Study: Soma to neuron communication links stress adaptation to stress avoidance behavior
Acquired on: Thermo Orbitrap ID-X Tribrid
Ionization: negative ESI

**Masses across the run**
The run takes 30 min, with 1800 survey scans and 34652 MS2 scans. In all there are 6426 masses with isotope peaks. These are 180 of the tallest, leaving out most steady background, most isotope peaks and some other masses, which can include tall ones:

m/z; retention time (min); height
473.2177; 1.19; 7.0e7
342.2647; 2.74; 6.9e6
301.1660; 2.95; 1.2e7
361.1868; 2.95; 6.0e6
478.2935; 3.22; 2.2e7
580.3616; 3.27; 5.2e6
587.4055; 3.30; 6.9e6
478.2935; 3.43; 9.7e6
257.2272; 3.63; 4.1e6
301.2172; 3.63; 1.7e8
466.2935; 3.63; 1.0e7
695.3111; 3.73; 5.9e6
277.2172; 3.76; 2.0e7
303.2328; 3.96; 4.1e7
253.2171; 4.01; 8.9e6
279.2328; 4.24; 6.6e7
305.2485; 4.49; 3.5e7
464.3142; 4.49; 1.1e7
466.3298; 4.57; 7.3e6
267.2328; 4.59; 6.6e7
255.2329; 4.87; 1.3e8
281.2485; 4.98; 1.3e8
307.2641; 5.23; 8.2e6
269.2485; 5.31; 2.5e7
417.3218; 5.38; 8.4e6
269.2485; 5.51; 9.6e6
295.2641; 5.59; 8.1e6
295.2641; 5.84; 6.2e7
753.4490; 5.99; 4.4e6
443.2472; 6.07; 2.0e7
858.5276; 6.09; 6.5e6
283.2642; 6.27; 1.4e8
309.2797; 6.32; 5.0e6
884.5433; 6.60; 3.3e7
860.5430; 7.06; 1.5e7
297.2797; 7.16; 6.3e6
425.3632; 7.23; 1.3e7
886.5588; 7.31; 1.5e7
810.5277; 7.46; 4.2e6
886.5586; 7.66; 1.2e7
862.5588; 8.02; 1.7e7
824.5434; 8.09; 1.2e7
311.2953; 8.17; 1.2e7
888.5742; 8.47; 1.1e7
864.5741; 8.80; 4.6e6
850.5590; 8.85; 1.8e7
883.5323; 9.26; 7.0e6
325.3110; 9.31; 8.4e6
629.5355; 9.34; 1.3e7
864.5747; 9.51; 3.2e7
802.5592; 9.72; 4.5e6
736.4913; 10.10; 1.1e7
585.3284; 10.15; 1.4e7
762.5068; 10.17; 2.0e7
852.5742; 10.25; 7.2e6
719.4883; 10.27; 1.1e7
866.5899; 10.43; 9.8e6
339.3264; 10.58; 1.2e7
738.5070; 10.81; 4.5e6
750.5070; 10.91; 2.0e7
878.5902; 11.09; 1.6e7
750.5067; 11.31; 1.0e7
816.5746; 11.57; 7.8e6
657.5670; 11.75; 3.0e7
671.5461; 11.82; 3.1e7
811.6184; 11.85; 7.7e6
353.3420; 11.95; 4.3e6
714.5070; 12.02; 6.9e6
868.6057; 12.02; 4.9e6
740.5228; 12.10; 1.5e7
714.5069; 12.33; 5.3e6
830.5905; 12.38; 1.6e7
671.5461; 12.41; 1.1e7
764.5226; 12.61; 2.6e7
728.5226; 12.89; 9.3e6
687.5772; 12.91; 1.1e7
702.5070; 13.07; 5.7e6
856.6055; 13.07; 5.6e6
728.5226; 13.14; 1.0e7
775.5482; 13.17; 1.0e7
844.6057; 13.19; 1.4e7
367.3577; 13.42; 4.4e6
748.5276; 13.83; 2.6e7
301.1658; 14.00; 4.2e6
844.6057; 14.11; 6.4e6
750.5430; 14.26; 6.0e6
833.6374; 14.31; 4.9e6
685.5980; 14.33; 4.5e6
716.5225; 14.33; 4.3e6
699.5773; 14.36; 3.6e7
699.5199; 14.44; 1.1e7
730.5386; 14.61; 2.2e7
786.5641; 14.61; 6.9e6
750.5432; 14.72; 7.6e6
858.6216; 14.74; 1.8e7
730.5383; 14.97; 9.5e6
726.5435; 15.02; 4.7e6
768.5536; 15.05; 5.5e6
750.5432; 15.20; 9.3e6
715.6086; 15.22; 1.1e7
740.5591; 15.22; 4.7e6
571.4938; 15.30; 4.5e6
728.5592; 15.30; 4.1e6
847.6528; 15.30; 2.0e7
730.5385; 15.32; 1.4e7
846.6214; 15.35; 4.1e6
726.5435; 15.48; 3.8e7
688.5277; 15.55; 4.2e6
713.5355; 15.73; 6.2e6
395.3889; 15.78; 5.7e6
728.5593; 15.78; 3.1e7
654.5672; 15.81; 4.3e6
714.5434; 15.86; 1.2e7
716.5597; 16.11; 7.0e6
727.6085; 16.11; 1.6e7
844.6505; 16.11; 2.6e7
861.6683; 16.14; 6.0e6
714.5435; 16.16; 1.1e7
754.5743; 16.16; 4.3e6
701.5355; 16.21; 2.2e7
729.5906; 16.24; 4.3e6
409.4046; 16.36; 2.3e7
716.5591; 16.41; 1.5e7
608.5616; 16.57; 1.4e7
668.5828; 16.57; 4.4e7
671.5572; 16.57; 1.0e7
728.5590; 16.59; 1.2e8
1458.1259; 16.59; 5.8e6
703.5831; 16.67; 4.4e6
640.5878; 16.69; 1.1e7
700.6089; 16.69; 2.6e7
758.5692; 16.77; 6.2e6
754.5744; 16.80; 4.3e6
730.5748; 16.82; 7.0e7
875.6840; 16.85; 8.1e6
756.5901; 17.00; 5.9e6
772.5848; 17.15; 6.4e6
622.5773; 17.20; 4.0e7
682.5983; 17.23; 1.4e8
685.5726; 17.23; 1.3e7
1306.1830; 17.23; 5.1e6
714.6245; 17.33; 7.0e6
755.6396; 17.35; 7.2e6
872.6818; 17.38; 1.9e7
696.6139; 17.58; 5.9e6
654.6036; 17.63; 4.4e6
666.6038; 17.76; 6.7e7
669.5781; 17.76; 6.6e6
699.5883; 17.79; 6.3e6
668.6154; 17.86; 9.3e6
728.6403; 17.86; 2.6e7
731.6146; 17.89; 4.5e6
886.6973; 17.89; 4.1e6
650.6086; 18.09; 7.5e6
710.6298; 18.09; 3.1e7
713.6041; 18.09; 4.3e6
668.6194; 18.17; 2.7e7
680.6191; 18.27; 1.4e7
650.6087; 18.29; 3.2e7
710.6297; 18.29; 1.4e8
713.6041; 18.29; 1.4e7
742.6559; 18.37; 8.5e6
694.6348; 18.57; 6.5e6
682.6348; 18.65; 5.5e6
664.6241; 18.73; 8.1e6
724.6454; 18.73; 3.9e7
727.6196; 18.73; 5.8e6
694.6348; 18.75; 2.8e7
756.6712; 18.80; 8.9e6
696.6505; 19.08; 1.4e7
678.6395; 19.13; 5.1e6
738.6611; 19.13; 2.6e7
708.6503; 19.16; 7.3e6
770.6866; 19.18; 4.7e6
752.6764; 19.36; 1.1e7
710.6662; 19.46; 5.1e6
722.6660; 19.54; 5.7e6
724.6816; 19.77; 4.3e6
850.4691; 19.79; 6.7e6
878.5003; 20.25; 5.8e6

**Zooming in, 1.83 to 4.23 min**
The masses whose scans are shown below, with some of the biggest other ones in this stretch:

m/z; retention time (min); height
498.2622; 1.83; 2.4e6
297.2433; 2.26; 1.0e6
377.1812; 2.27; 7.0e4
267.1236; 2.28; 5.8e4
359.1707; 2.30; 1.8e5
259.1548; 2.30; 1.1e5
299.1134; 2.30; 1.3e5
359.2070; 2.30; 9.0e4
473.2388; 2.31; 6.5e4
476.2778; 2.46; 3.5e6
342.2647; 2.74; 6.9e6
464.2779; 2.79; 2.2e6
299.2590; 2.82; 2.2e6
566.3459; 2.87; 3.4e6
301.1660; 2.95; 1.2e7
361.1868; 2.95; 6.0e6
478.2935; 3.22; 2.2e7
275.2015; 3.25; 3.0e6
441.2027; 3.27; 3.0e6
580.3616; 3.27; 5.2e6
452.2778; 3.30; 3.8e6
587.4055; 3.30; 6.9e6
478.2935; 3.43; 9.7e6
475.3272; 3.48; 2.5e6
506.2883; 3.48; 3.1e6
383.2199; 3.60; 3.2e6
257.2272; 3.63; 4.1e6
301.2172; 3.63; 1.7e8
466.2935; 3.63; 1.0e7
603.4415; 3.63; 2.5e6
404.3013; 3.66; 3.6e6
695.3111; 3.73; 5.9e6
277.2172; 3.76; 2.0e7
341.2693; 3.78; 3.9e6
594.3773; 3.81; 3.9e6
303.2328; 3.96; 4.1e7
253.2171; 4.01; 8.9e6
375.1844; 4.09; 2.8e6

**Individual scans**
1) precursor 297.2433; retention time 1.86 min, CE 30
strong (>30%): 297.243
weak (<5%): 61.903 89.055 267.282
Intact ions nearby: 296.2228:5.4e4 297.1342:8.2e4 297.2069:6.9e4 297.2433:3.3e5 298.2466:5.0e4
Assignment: Tentative composition C18H33O3-. A better scan would help confirm this.

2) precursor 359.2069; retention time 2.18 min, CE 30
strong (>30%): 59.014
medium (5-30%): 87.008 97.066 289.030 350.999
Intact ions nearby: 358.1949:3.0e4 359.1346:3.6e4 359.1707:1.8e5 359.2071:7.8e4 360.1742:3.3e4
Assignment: Ion formula C18H31O7-; adduct and structure open. Estimated probability 0.98.
Fragment ions:
  m/z 59.014 C2H3O2-
  m/z 87.008 C3H3O3-
  m/z 97.066 C6H9O-

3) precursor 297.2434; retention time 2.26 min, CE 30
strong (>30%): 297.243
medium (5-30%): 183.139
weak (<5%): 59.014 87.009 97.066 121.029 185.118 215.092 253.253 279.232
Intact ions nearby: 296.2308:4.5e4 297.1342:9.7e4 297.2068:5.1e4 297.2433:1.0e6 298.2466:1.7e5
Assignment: Ion formula C18H33O3-; adduct and structure open. Estimated probability 0.99.
Fragment ions:
  m/z 59.014 C2H3O2-
  m/z 87.009 C3H3O3-
  m/z 97.066 C6H9O-
  m/z 183.139 C11H19O2-
  m/z 185.118 C10H17O3-
  m/z 253.253 C17H33O- (CO2 lost)
  m/z 279.232 C18H31O2- (H2O lost)
  m/z 297.243 C18H33O3- precursor

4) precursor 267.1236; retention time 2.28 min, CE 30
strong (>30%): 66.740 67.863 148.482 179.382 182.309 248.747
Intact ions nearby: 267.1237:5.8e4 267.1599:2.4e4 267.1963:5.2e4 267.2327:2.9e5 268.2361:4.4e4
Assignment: Tentative composition C14H19O5-. Another ion of the same compound would help confirm this. The spectrum may be mixed.

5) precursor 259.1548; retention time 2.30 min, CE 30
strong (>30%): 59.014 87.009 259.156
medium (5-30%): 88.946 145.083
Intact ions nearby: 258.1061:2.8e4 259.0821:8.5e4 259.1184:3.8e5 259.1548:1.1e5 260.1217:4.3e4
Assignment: Likely formula C13H24O5 ([M-H]-, ion C13H23O5-). Estimated probability 0.73. The spectrum may be mixed.
Fragment ions:
  m/z 59.014 C2H3O2-
  m/z 87.009 C3H3O3-
  m/z 259.156 C13H23O5- precursor

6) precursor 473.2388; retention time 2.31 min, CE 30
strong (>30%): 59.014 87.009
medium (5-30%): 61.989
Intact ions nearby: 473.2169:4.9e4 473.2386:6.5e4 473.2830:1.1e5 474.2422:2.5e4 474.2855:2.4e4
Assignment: Tentative composition C23H37O10-. Another ion of the same compound would help confirm this. Estimated probability 0.55. The spectrum may be mixed.
Fragment ions:
  m/z 59.014 C2H3O2-
  m/z 87.009 C3H3O3-

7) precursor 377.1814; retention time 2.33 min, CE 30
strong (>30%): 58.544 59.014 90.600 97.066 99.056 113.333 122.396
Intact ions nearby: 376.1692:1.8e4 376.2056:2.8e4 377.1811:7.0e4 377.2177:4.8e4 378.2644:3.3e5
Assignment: Tentative composition C17H29O9-. Much of the strong signal is not assigned to this ion.

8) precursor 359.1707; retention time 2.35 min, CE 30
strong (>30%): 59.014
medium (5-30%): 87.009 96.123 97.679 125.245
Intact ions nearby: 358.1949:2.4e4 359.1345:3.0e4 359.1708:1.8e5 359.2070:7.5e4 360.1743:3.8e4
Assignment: Ion formula C17H27O8-; adduct and structure open. Estimated probability 0.93.
Fragment ions:
  m/z 59.014 C2H3O2-
  m/z 87.009 C3H3O3-

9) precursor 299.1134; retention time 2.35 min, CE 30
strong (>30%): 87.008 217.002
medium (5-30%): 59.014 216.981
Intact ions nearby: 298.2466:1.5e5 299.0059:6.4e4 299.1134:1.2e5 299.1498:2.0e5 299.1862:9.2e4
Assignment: Tentative composition C14H19O7-. Another ion of the same compound would help confirm this. The spectrum may be mixed.

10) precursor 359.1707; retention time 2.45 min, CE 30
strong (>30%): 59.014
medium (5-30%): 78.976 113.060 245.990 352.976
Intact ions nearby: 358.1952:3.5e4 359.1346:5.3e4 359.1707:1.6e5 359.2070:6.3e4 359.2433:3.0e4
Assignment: Tentative composition C17H27O8-. Estimated probability 0.90.
Fragment ions:
  m/z 59.014 C2H3O2-
  m/z 113.060 C6H9O2-

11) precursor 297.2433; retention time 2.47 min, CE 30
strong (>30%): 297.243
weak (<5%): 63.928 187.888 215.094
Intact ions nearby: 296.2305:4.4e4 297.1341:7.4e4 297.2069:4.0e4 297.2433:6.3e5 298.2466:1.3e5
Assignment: Ion formula C18H33O3-; adduct and structure open. A better scan would help confirm this.

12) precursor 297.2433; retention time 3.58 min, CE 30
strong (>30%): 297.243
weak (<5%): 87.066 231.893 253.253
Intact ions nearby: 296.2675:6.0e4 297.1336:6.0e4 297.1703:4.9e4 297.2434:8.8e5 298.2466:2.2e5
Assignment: Likely formula C18H34O3 ([M-H]-, ion C18H33O3-).

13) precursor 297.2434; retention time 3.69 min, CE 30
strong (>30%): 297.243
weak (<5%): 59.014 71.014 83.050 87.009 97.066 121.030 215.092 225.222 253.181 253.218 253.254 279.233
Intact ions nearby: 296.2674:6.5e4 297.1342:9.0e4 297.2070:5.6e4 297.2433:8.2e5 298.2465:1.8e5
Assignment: Ion formula C18H33O3-; adduct and structure open. Estimated probability 0.99.
Fragment ions:
  m/z 59.014 C2H3O2-
  m/z 71.014 C3H3O2-
  m/z 83.050 C5H7O-
  m/z 87.009 C3H3O3-
  m/z 97.066 C6H9O-
  m/z 225.222 C15H29O- (C3H4O2 lost)
  m/z 253.181 C15H25O3- (C3H8 lost)
  m/z 253.254 C17H33O- (CO2 lost)
  m/z 279.233 C18H31O2- (H2O lost)
  m/z 297.243 C18H33O3- precursor

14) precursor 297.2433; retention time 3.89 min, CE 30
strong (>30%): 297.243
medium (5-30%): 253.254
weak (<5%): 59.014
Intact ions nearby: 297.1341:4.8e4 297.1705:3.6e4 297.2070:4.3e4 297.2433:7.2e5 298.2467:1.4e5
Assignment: Likely formula C18H34O3 ([M-H]-, ion C18H33O3-). Estimated probability 0.93. Class: Fatty Acyls. A better scan would help confirm this.
Fragment ions:
  m/z 59.014 C2H3O2-
  m/z 253.254 C17H33O- (CO2 lost)
  m/z 297.243 C18H33O3- precursor
Structure candidates for C18H34O3 [M-H]-, most likely first:
  0.13 12-Oxooctadecanoic acid, CCCCCCC(=O)CCCCCCCCCCC(=O)O
  0.08 18-oxooctadecanoic acid, O=CCCCCCCCCCCCCCCCCC(=O)O
  0.07 4-Oxooctadecanoic acid, CCCCCCCCCCCCCCC(=O)CCC(=O)O
  0.04 5-Ketostearic acid, CCCCCCCCCCCCCC(=O)CCCC(=O)O
  0.68 something else

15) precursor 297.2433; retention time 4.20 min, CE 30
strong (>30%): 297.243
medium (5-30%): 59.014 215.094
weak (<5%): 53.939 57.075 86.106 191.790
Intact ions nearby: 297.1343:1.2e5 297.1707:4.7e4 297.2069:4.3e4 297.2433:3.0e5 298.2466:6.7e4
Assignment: Tentative composition C18H33O3-.

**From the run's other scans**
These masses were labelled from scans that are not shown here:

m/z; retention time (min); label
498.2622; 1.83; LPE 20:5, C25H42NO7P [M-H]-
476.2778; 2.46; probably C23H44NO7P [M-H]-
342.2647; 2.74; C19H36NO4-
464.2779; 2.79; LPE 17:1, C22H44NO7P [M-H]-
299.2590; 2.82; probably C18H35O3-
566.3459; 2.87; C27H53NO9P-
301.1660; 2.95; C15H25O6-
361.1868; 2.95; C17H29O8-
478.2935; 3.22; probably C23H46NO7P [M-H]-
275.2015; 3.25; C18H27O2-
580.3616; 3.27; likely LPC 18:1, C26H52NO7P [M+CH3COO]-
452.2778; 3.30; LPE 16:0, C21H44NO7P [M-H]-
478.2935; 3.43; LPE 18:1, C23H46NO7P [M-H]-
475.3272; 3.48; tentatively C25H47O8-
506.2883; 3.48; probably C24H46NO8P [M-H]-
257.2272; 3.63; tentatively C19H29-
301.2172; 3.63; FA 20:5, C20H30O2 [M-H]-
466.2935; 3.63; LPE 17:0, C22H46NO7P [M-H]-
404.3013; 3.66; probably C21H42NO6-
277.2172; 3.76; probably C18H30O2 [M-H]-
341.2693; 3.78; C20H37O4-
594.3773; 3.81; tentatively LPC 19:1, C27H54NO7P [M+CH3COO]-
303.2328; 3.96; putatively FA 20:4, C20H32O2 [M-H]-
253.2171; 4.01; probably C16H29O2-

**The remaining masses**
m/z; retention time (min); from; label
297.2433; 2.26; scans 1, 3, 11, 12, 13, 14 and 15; probably C18H34O3 [M-H]-
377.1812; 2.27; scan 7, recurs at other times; tentatively C17H29O9- (the spectrum may be mixed) (perhaps background, or a peak's tail)
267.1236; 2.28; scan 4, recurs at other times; tentatively C14H19O5- (the spectrum may be mixed) (perhaps background, or a peak's tail)
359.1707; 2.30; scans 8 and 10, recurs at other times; C17H27O8- (perhaps background, or a peak's tail)
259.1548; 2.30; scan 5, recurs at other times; probably C13H24O5 [M-H]- (the spectrum may be mixed) (perhaps background, or a peak's tail)
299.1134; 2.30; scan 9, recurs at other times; tentatively C14H19O7- (the spectrum may be mixed) (perhaps background, or a peak's tail)
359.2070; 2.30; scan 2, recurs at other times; C18H31O7- (perhaps background, or a peak's tail)
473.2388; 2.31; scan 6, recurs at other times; tentatively C23H37O10- (the spectrum may be mixed) (perhaps background, or a peak's tail)
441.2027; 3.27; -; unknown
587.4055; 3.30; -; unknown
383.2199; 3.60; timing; probably [M-H+CH3COONa]- of the molecule that gives 301.2172 (FA 20:5)
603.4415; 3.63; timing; probably [2M-H]- of the molecule that gives 301.2172 (FA 20:5)
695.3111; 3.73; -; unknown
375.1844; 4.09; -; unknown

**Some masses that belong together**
- At 3.63 min, 3 masses probably come from one molecule, FA 20:5 (C20H30O2): 301.2172 [M-H]-, 383.2199 [M-H+CH3COONa]- and 603.4415 [2M-H]-.